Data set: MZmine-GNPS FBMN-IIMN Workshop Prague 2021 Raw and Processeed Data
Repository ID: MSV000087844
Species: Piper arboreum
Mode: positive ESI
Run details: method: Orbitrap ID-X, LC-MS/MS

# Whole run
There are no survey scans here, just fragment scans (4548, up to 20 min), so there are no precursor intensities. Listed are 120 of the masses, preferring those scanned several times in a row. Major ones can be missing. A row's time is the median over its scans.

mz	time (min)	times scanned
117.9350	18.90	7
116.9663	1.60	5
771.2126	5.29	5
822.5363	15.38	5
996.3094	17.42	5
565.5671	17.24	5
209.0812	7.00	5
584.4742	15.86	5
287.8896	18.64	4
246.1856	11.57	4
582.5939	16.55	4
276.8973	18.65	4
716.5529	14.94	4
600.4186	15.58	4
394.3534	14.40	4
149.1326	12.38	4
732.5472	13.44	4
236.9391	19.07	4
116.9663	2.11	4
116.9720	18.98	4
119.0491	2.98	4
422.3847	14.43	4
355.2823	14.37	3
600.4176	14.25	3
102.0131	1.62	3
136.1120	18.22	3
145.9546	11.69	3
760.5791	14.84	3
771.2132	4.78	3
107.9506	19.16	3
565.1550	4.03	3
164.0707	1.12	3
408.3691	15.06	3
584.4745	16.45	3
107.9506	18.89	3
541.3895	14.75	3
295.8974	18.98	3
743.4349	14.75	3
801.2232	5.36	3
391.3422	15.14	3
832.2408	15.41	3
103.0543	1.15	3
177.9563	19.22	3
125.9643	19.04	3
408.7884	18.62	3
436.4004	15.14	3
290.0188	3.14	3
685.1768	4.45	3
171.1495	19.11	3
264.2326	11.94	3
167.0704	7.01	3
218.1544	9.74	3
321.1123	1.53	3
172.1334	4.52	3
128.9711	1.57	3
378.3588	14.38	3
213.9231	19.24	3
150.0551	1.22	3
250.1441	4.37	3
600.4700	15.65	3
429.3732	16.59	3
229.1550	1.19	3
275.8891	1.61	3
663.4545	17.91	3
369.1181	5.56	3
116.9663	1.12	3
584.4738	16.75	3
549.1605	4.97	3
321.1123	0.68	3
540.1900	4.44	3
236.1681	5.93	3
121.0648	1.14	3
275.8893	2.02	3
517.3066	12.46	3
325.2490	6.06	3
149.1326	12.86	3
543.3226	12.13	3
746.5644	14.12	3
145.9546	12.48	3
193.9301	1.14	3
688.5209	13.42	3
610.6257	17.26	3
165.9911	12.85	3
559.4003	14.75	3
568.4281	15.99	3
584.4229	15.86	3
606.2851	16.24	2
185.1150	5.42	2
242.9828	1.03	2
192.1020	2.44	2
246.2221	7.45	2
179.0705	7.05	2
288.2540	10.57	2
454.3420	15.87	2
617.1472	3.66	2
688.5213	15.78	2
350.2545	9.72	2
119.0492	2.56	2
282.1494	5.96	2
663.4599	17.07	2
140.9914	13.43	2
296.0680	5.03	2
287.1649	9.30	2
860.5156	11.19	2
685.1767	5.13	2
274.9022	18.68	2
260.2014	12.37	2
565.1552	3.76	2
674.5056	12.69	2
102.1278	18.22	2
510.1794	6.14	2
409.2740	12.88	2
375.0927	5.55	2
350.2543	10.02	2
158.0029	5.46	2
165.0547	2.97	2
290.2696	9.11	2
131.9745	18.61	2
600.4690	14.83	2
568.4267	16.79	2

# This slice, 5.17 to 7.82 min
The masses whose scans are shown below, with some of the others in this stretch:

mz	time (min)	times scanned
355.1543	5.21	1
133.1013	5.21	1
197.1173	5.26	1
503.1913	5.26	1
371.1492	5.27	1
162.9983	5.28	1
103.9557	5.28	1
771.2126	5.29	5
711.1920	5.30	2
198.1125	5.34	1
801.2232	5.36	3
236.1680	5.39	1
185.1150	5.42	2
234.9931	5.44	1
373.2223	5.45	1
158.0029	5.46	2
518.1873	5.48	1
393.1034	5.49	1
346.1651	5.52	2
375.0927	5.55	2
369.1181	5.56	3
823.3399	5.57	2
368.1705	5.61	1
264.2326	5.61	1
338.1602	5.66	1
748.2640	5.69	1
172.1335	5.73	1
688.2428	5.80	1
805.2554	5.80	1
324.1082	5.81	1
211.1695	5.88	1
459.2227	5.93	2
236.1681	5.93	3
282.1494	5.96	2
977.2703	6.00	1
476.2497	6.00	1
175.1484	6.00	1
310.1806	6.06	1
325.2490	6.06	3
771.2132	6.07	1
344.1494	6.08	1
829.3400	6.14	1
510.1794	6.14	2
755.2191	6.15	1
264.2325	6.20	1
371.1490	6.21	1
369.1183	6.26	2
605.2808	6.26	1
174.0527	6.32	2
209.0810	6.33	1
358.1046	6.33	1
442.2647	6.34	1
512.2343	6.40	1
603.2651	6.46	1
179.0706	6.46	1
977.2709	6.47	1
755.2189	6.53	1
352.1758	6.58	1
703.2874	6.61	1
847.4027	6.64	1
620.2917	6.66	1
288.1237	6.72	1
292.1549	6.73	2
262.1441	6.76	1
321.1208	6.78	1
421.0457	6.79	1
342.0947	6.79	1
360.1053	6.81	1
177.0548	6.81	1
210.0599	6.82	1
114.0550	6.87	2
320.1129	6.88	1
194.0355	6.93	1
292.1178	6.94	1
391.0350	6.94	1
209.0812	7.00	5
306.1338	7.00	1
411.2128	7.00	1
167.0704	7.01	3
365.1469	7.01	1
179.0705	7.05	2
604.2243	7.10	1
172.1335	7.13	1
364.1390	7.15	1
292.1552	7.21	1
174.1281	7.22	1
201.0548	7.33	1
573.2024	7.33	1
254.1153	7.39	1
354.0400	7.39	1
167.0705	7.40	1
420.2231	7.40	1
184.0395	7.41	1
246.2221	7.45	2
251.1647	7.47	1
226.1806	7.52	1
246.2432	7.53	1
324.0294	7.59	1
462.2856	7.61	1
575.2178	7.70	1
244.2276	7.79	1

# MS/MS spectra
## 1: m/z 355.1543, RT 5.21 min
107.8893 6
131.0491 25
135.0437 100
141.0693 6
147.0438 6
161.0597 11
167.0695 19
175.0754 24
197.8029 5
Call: Composition C21H23O5+; not identified further.
Peaks:
  131.0491 C9H7O+
  135.0437 C8H7O2+
  141.0693 C11H9+
  147.0438 C9H7O2+
  161.0597 C10H9O2+
  167.0695 C9H11O3+
  175.0754 C11H11O2+

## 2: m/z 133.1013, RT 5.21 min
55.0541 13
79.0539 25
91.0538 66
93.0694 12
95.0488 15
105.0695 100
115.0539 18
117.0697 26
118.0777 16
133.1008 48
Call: The ion is best explained as C10H13+.
Peaks:
  55.0541 C4H7+ (loss of C6H6)
  79.0539 C6H7+ (loss of C4H6)
  91.0538 C7H7+ (loss of C3H6)
  93.0694 C7H9+ (loss of C3H4)
  105.0695 C8H9+ (loss of C2H4)
  117.0697 C9H9+ (loss of CH4)
  118.0777 C9H10+•
  133.1008 precursor

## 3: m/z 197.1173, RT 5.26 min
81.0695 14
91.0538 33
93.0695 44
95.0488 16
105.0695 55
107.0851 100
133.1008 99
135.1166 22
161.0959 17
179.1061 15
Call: Ion C11H17O3+, likely [M+H]+ of C11H16O3; structure open.
Ranked candidates for C11H16O3 [M+H]+:
  28% Loliolide, CC1(C)CC(O)CC2(C)OC(=O)C=C12
  9% 9-ethyl-8-hydroxy-4-oxatricyclo[5.2.1.02,6]decan-3-one, CCC1C(O)C2CC1C1C(=O)OCC21
  7% 8-hydroxy-5,5-dimethyl-4-oxatricyclo[5.2.1.02,6]decan-3-one, CC1(C)OC(=O)C2C3CC(O)C(C3)C21
  6% 8-ethyl-9-hydroxy-4-oxatricyclo[5.2.1.02,6]decan-3-one, CCC1C(O)C2CC1C1COC(=O)C21
  50% other
Peaks:
  81.0695 C6H9+
  91.0538 C7H7+
  93.0695 C7H9+
  95.0488 C6H7O+
  105.0695 C8H9+ (loss of C3H8O3)
  107.0851 C8H11+ (loss of C3H6O3)
  133.1008 C10H13+ (loss of CH2O2 + H2O)
  135.1166 C10H15+ (loss of CH2O3)
  161.0959 C11H13O+ (loss of 2 H2O)
  179.1061 C11H15O2+ (loss of H2O)

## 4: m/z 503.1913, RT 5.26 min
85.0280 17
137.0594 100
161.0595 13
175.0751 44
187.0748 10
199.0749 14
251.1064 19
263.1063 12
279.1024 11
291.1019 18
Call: Composition C26H31O10+; not identified further.
Peaks:
  85.0280 C4H5O2+
  137.0594 C8H9O2+
  161.0595 C10H9O2+
  175.0751 C11H11O2+
  187.0748 C12H11O2+
  199.0749 C13H11O2+
  251.1064 C17H15O2+
  263.1063 C18H15O2+
  291.1019 C19H15O3+

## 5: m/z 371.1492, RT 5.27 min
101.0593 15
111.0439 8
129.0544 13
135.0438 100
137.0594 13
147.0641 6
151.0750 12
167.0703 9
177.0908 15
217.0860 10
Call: Composition C21H23O6+; not identified further.
Peaks:
  101.0593 C5H9O2+
  111.0439 C6H7O2+
  129.0544 C6H9O3+
  135.0438 C8H7O2+
  137.0594 C8H9O2+
  147.0641 C6H11O4+
  151.0750 C9H11O2+
  167.0703 C9H11O3+
  177.0908 C11H13O2+
  217.0860 C13H13O3+

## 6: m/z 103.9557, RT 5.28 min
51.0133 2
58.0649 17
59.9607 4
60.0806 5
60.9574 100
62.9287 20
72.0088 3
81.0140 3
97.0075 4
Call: Reads as inorganic or metal-containing ion.

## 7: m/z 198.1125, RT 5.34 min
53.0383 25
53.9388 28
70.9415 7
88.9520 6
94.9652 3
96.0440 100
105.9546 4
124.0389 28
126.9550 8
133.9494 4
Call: Composition C10H16NO3+; not identified further.
Peaks:
  53.0383 C4H5+
  96.0440 C5H6NO+
  124.0389 C6H6NO2+ (loss of C4H10O)

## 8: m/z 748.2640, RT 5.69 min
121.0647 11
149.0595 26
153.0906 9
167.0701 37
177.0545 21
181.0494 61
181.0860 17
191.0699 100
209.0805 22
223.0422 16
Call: Fragments with one fitting formula: 167.0701 C9H11O3+, 121.0647 C8H9O+. Formula candidates: C36H46NO14S+, score 0.46. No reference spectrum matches.

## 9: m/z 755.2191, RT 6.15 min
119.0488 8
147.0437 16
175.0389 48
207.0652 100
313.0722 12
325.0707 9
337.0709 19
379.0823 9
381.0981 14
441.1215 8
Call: Ion C37H39O17+, likely [M+H]+ of C37H38O17; structure open.
Peaks:
  119.0488 C8H7O+
  147.0437 C9H7O2+
  175.0389 C10H7O3+
  207.0652 C11H11O4+
  325.0707 C18H13O6+
  337.0709 C19H13O6+
  441.1215 C16H25O14+

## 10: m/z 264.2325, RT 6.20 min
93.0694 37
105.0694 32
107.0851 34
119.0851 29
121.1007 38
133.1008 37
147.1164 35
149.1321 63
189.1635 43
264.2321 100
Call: Ion C17H30NO+, likely [M+H]+ of C17H29NO; structure open.
Peaks:
  93.0694 C7H9+
  105.0694 C8H9+
  107.0851 C8H11+
  119.0851 C9H11+
  121.1007 C9H13+
  133.1008 C10H13+
  147.1164 C11H15+
  149.1321 C11H17+
  189.1635 C14H21+ (loss of C3H9NO)
  264.2321 precursor

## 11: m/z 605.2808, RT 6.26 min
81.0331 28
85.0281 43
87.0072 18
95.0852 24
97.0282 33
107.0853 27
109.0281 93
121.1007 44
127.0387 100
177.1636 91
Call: Ion C28H45O14+, likely [M+H]+ of C28H44O14; structure open.
Peaks:
  81.0331 C5H5O+
  85.0281 C4H5O2+
  87.0072 C3H3O3+
  95.0852 C7H11+
  97.0282 C5H5O2+
  107.0853 C8H11+
  109.0281 C6H5O2+
  121.1007 C9H13+
  127.0387 C6H7O3+
  177.1636 C13H21+

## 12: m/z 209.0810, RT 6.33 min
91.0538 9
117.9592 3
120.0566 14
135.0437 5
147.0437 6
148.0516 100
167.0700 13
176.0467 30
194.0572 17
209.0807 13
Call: Composition C11H13O4+; not identified further. Likely class: Indanes.
Peaks:
  91.0538 C7H7+
  120.0566 C8H8O+•
  135.0437 C8H7O2+ (loss of C3H6O2)
  147.0437 C9H7O2+ (loss of C2H6O2)
  148.0516 C9H8O2+•
  167.0700 C9H11O3+ (loss of C2H2O)
  176.0467 C10H8O3+•
  194.0572 C10H10O4+•
  209.0807 precursor

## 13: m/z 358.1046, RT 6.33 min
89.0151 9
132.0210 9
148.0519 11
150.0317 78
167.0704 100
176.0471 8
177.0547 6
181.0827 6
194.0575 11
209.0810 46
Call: Fragments with one fitting formula: 167.0704 C9H11O3+. Formula candidates: C15H21NO7P+, score 0.45. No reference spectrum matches.

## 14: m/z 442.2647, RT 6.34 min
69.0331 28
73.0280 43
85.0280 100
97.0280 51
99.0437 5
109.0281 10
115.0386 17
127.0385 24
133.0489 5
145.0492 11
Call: [M+NH4]+ of 2-octoxy-6-[[(2S,3R,4S,5R)-3,4,5-trihydroxyoxan-2-yl]oxymethyl]oxane-3,4,5-triol (C19H36O10); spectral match. CCCCCCCCOC1OC(COC2OCC(O)C(O)C2O)C(O)C(O)C1O No standard was run, so an isomer is possible.
Peaks:
  69.0331 C4H5O+
  73.0280 C3H5O2+
  85.0280 C4H5O2+
  97.0280 C5H5O2+
  99.0437 C5H7O2+
  109.0281 C6H5O2+
  115.0386 C5H7O3+
  127.0385 C6H7O3+
  133.0489 C5H9O4+
  145.0492 C6H9O4+

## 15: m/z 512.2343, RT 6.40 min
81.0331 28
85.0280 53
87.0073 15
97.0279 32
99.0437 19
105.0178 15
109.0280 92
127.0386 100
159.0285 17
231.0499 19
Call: Ion C21H38NO13+, likely [M+NH4]+ of C21H34O13; structure open.
Peaks:
  81.0331 C5H5O+
  85.0280 C4H5O2+
  87.0073 C3H3O3+
  97.0279 C5H5O2+
  99.0437 C5H7O2+
  105.0178 C3H5O4+
  109.0280 C6H5O2+
  127.0386 C6H7O3+
  159.0285 C6H7O5+
  231.0499 C9H11O7+

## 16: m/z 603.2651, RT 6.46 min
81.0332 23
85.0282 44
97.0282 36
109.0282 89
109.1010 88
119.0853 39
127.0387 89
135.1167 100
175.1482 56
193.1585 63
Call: Composition C28H43O14+; not identified further.
Peaks:
  81.0332 C5H5O+
  85.0282 C4H5O2+
  97.0282 C5H5O2+
  109.0282 C6H5O2+
  109.1010 C8H13+
  119.0853 C9H11+
  127.0387 C6H7O3+
  135.1167 C10H15+
  175.1482 C13H19+
  193.1585 C13H21O+

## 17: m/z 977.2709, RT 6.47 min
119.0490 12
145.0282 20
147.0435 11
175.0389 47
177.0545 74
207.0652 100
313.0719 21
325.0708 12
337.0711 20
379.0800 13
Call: Composition C48H49O22+; not identified further. Likely class: Flavonoids.
Peaks:
  119.0490 C8H7O+
  145.0282 C9H5O2+
  147.0435 C9H7O2+
  175.0389 C10H7O3+
  177.0545 C10H9O3+
  207.0652 C11H11O4+
  325.0708 C18H13O6+
  337.0711 C19H13O6+
  379.0800 C21H15O7+

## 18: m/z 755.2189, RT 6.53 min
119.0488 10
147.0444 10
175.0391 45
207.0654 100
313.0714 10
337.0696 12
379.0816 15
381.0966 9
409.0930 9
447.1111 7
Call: Ion C37H39O17+, likely [M+H]+ of C37H38O17; structure open. Likely class: Flavonoids.
Peaks:
  119.0488 C8H7O+
  147.0444 C9H7O2+
  175.0391 C10H7O3+
  207.0654 C11H11O4+
  337.0696 C19H13O6+
  379.0816 C21H15O7+
  381.0966 C21H17O7+
  447.1111 C18H23O13+

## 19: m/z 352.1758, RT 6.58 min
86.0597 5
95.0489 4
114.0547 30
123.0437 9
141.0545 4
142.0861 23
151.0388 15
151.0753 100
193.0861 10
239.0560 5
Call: Ion C18H26NO6+, likely [M+H]+ of C18H25NO6; structure open.
Peaks:
  86.0597 C4H8NO+
  95.0489 C6H7O+
  114.0547 C5H8NO2+
  123.0437 C7H7O2+
  142.0861 C7H12NO2+
  151.0388 C8H7O3+
  151.0753 C9H11O2+
  193.0861 C11H13O3+

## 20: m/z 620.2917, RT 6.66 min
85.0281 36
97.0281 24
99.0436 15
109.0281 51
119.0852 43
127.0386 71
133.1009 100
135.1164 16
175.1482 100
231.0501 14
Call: Ion C28H46NO14+, likely [M+NH4]+ of C28H42O14; structure open.
Peaks:
  85.0281 C4H5O2+
  97.0281 C5H5O2+
  99.0436 C5H7O2+
  109.0281 C6H5O2+
  119.0852 C9H11+
  127.0386 C6H7O3+
  133.1009 C10H13+
  135.1164 C10H15+
  175.1482 C13H19+
  231.0501 C9H11O7+

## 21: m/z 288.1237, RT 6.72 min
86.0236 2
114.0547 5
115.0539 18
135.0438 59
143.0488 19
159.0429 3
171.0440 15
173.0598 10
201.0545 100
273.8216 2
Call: Composition C16H18NO4+; not identified further.
Peaks:
  114.0547 C5H8NO2+
  115.0539 C9H7+
  135.0438 C8H7O2+
  143.0488 C10H7O+
  171.0440 C11H7O2+
  173.0598 C11H9O2+
  201.0545 C12H9O3+ (loss of C4H9NO)

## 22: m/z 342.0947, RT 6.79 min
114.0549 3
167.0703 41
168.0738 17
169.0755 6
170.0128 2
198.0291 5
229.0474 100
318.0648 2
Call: Ion formula probably C16H17NNaO6+. Another ion of the same compound would help confirm this.
Peaks:
  167.0703 C9H11O3+
  229.0474 C11H10NaO4+

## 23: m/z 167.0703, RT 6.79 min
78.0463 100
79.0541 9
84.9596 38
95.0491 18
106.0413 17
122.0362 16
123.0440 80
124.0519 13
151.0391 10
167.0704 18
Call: Composition C9H11O3+; not identified further. May be an in-source fragment.
Peaks:
  78.0463 C6H6+•
  79.0541 C6H7+ (loss of C3H4O3)
  95.0491 C6H7O+ (loss of C3H4O2)
  106.0413 C7H6O+•
  122.0362 C7H6O2+•
  123.0440 C7H7O2+ (loss of C2H4O)
  124.0519 C7H8O2+•
  151.0391 C8H7O3+ (loss of CH4)
  167.0704 precursor

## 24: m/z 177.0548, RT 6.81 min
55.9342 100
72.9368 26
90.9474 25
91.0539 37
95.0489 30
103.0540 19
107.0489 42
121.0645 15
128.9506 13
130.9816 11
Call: Composition C10H9O3+; not identified further. Some main peaks are unassigned, so the spectrum may be mixed.

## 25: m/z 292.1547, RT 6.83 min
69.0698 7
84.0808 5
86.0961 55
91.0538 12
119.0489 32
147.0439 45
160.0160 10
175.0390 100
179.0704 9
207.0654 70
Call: Composition C16H22NO4+; not identified further. Likely class: Cinnamic acids and derivatives.
Peaks:
  69.0698 C5H9+
  84.0808 C5H10N+
  86.0961 C5H12N+
  91.0538 C7H7+
  119.0489 C8H7O+
  147.0439 C9H7O2+
  175.0390 C10H7O3+
  179.0704 C10H11O3+
  207.0654 C11H11O4+ (loss of C5H11N)

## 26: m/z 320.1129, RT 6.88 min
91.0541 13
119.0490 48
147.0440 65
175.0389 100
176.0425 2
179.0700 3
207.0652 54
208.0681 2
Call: Composition C16H18NO6+; not identified further.
Peaks:
  91.0541 C7H7+
  119.0490 C8H7O+
  147.0440 C9H7O2+
  175.0389 C10H7O3+
  207.0652 C11H11O4+

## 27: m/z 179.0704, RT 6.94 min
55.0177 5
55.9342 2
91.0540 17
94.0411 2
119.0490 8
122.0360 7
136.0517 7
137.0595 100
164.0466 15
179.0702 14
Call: Composition C10H11O3+; not identified further. Likely class: Indanes.
Peaks:
  55.0177 C3H3O+
  91.0540 C7H7+ (loss of C3H4O3)
  119.0490 C8H7O+ (loss of C2H4O2)
  137.0595 C8H9O2+ (loss of C2H2O)
  164.0466 C9H8O3+•
  179.0702 precursor

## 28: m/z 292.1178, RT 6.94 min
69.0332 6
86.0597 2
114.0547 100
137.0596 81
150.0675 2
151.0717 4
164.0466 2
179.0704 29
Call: Ion C15H18NO5+, likely [M+H]+ of C15H17NO5; structure open. Likely class: Phenols.
Ranked candidates for C15H17NO5 [M+H]+:
  22% COc1cc(CCC(=O)N2CCC3OC3C2=O)ccc1O
  4% COc1ccc(CCC(=O)N2CCC3OC3C2=O)cc1O (in silico)
  74% other
Peaks:
  69.0332 C4H5O+
  114.0547 C5H8NO2+
  137.0596 C8H9O2+
  179.0704 C10H11O3+

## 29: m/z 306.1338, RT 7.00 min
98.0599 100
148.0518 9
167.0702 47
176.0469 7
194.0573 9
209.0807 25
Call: Composition C16H20NO5+; not identified further.
Peaks:
  98.0599 C5H8NO+
  167.0702 C9H11O3+
  209.0807 C11H13O4+ (loss of C5H7NO)

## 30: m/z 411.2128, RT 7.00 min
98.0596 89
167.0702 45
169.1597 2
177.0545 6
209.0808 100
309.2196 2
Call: Formula candidates: C20H31N2O7+, score 0.64. If C20H31N2O7+: peaks explained: 209.0808 C11H13O4+, 177.0545 C10H9O3+, 167.0702 C9H11O3+, 98.0596 C5H8NO+. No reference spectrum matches.

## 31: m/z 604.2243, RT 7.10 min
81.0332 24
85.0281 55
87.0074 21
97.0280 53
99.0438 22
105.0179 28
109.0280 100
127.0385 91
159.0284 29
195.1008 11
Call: Ion C26H38NO15+, likely [M+NH4]+ of C26H34O15; structure open.
Peaks:
  81.0332 C5H5O+
  85.0281 C4H5O2+
  87.0074 C3H3O3+
  97.0280 C5H5O2+
  99.0438 C5H7O2+
  105.0179 C3H5O4+
  109.0280 C6H5O2+
  127.0385 C6H7O3+
  159.0284 C6H7O5+
  195.1008 C11H15O3+

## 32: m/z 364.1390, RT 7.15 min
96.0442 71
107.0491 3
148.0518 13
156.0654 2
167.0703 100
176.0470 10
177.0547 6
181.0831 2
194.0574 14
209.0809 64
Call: Level 4: C18H22NO7+.
Peaks:
  96.0442 C5H6NO+
  148.0518 C9H8O2+•
  167.0703 C9H11O3+
  176.0470 C10H8O3+•
  177.0547 C10H9O3+
  194.0574 C10H10O4+•
  209.0809 C11H13O4+

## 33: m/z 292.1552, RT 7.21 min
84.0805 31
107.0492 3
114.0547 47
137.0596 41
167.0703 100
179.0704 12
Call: Ion formula probably C16H22NO4+.
Peaks:
  84.0805 C5H10N+
  114.0547 C5H8NO2+
  137.0596 C8H9O2+
  167.0703 C9H11O3+
  179.0704 C10H11O3+

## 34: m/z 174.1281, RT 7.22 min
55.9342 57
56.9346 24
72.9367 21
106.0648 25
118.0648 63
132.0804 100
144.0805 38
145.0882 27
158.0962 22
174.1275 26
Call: Ion C12H16N+, likely [M+H]+ of C12H15N; structure open.
Ranked candidates for C12H15N [M+H]+:
  46% 2,2,4-Trimethyl-1,2-dihydroquinoline, CC1=CC(C)(C)Nc2ccccc21
  6% 2,2,3-trimethyl-1H-quinoline, CC1=Cc2ccccc2NC1(C)C
  48% other
Peaks:
  106.0648 C7H8N+ (loss of C5H8)
  118.0648 C8H8N+ (loss of C4H8)
  132.0804 C9H10N+ (loss of C3H6)
  144.0805 C10H10N+ (loss of C2H6)
  145.0882 C10H11N+•
  158.0962 C11H12N+ (loss of CH4)
  174.1275 precursor

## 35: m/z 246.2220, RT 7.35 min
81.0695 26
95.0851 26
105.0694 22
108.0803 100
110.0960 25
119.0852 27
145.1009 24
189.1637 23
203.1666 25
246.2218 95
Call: Composition C17H28N+; not identified further.
Peaks:
  81.0695 C6H9+
  95.0851 C7H11+
  105.0694 C8H9+
  108.0803 C7H10N+
  110.0960 C7H12N+
  119.0852 C9H11+
  145.1009 C11H13+
  189.1637 C14H21+ (loss of C3H7N)
  203.1666 C14H21N+•
  246.2218 precursor

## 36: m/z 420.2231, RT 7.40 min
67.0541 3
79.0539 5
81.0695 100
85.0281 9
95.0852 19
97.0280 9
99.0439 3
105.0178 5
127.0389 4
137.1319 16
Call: Ion C19H34NO9+, likely [M+NH4]+ of C19H30O9; structure open.
Ranked candidates for C19H30O9 [M+NH4]+:
  44% C=CC(C)(CCC=C(C)C)OC1OC(COC(=O)CC(=O)O)C(O)C(O)C1O
  33% CC(C)=CCCC(C)=CCOC1OC(COC(=O)CC(=O)O)C(O)C(O)C1O
  23% other
Peaks:
  79.0539 C6H7+
  81.0695 C6H9+
  85.0281 C4H5O2+
  95.0852 C7H11+
  97.0280 C5H5O2+
  105.0178 C3H5O4+
  137.1319 C10H17+

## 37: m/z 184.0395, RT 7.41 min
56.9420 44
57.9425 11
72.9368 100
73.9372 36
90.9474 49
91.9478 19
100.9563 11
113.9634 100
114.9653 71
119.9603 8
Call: Reads as inorganic or metal-containing ion.

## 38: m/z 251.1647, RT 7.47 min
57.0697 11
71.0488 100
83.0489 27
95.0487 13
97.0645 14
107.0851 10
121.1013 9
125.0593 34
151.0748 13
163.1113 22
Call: Level 3: related to the [M+H]+ ion of BHT-OH, CC1(O)C=C(C(C)(C)C)C(=O)C(C(C)(C)C)=C1, with +O -H2 (+13.9793 Da). 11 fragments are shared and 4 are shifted. Likely C15H22O3, observed as [M+H]+. The link is tentative.
Peaks:
  57.0697 C4H9+
  71.0488 C4H7O+
  83.0489 C5H7O+
  95.0487 C6H7O+
  97.0645 C6H9O+
  107.0851 C8H11+
  121.1013 C9H13+
  125.0593 C7H9O2+
  151.0748 C9H11O2+

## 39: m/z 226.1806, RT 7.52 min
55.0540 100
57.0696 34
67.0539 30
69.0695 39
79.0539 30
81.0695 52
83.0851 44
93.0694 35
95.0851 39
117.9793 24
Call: Composition C13H24NO2+; not identified further.
Peaks:
  55.0540 C4H7+
  57.0696 C4H9+
  67.0539 C5H7+
  69.0695 C5H9+
  79.0539 C6H7+
  81.0695 C6H9+
  83.0851 C6H11+
  93.0694 C7H9+
  95.0851 C7H11+

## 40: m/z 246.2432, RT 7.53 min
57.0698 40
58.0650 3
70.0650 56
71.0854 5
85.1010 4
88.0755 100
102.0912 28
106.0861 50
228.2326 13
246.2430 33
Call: Composition C14H32NO2+; not identified further.
Peaks:
  57.0698 C4H9+
  71.0854 C5H11+
  246.2430 precursor

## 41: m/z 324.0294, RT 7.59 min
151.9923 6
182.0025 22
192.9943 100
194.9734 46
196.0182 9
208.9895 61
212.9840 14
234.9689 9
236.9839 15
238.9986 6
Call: Formula candidates: C12H10N3O6S+, score 0.43. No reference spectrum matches.

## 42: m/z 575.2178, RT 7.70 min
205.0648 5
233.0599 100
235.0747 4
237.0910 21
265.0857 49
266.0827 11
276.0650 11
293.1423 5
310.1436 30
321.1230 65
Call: Formula candidates: C35H31N2O6+, score 0.13. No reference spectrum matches.

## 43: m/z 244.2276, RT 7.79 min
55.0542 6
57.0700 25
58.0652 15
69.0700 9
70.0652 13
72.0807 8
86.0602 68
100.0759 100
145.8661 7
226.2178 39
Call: Ion C14H30NO2+, likely [M+H]+ of C14H29NO2; structure open.
Peaks:
  55.0542 C4H7+
  57.0700 C4H9+
  58.0652 C3H8N+
  69.0700 C5H9+
  70.0652 C4H8N+
  72.0807 C4H10N+
  86.0602 C4H8NO+
  100.0759 C5H10NO+

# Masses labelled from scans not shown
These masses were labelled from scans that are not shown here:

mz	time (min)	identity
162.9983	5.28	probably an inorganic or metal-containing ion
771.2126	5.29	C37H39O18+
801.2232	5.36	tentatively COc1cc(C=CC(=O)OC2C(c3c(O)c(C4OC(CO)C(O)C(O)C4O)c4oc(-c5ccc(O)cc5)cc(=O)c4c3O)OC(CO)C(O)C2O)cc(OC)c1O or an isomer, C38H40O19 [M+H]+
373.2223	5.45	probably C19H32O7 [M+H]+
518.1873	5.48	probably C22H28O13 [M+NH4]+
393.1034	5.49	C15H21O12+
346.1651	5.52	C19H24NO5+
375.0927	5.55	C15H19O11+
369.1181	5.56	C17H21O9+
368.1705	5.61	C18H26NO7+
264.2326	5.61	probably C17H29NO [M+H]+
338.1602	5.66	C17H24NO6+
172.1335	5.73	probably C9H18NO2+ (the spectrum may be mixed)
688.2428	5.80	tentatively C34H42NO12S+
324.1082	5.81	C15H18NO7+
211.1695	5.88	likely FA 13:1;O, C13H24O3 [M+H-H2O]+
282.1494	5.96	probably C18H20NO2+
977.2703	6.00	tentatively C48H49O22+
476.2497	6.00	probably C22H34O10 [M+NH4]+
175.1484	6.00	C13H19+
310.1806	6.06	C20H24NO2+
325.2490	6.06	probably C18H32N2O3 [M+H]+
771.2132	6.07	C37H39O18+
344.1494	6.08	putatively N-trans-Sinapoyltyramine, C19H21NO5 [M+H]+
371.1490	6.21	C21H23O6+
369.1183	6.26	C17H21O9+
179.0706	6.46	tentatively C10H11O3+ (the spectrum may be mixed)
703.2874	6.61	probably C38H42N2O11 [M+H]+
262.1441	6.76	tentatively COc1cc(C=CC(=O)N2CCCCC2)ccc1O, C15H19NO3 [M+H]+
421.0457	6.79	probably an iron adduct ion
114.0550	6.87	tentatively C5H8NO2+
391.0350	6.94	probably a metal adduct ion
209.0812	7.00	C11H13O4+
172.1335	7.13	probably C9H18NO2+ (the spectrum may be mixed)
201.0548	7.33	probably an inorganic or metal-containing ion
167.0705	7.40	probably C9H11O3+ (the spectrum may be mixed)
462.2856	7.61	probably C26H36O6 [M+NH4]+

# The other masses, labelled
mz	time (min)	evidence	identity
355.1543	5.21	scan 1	C21H23O5+
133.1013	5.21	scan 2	C10H13+
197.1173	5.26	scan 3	probably C11H16O3 [M+H]+
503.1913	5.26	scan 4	C26H31O10+
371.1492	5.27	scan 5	C21H23O6+
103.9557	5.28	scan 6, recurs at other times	probably an inorganic or metal-containing ion (perhaps background, or a peak's tail)
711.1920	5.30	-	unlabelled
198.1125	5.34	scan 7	C10H16NO3+
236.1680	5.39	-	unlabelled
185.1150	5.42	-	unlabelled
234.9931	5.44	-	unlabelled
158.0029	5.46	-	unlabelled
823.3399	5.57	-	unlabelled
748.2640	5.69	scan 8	unlabelled
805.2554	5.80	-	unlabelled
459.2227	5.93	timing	probably [M+H]+ of the molecule that gives 476.2497 (C22H34O10)
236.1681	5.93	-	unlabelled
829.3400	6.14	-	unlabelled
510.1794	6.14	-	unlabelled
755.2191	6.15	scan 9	probably C37H38O17 [M+H]+
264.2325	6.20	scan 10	probably C17H29NO [M+H]+
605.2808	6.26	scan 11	probably C28H44O14 [M+H]+
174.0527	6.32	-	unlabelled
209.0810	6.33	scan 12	C11H13O4+
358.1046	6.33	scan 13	unlabelled
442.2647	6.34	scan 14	putatively 2-octoxy-6-[[(2S,3R,4S,5R)-3,4,5-trihydroxyoxan-2-yl]oxymethyl]oxane-3,4,5-triol or an isomer, C19H36O10 [M+NH4]+
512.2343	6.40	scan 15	probably C21H34O13 [M+NH4]+
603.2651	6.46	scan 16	C28H43O14+
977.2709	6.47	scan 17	C48H49O22+
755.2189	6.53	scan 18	probably C37H38O17 [M+H]+
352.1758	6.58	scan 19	probably C18H25NO6 [M+H]+
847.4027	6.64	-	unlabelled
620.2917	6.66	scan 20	probably C28H42O14 [M+NH4]+
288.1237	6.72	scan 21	C16H18NO4+
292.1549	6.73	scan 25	C16H22NO4+
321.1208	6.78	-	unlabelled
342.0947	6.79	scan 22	tentatively C16H17NNaO6+
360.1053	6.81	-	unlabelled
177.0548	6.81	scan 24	probably C10H9O3+ (the spectrum may be mixed)
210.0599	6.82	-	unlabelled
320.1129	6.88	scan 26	C16H18NO6+
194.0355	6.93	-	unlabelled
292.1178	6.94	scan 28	probably C15H17NO5 [M+H]+
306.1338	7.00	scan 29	C16H20NO5+
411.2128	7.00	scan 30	unlabelled
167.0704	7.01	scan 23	C9H11O3+
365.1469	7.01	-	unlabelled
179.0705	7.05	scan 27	C10H11O3+
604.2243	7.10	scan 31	probably C26H34O15 [M+NH4]+
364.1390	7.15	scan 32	C18H22NO7+
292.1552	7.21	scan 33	tentatively C16H22NO4+
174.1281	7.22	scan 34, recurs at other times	probably C12H15N [M+H]+ (perhaps background, or a peak's tail)
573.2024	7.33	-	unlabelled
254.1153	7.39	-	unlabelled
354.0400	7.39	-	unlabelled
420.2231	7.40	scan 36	probably C19H30O9 [M+NH4]+
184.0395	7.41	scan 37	probably an inorganic or metal-containing ion
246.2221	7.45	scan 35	C17H28N+
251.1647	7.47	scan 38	probably C15H22O3 [M+H]+
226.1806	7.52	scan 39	C13H24NO2+
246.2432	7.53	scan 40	C14H32NO2+
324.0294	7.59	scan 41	unlabelled
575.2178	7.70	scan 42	unlabelled
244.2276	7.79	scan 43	probably C14H29NO2 [M+H]+

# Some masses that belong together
- At 6.00 min, 2 masses probably come from one molecule, C22H34O10: 476.2497 [M+NH4]+ and 459.2227 [M+H]+.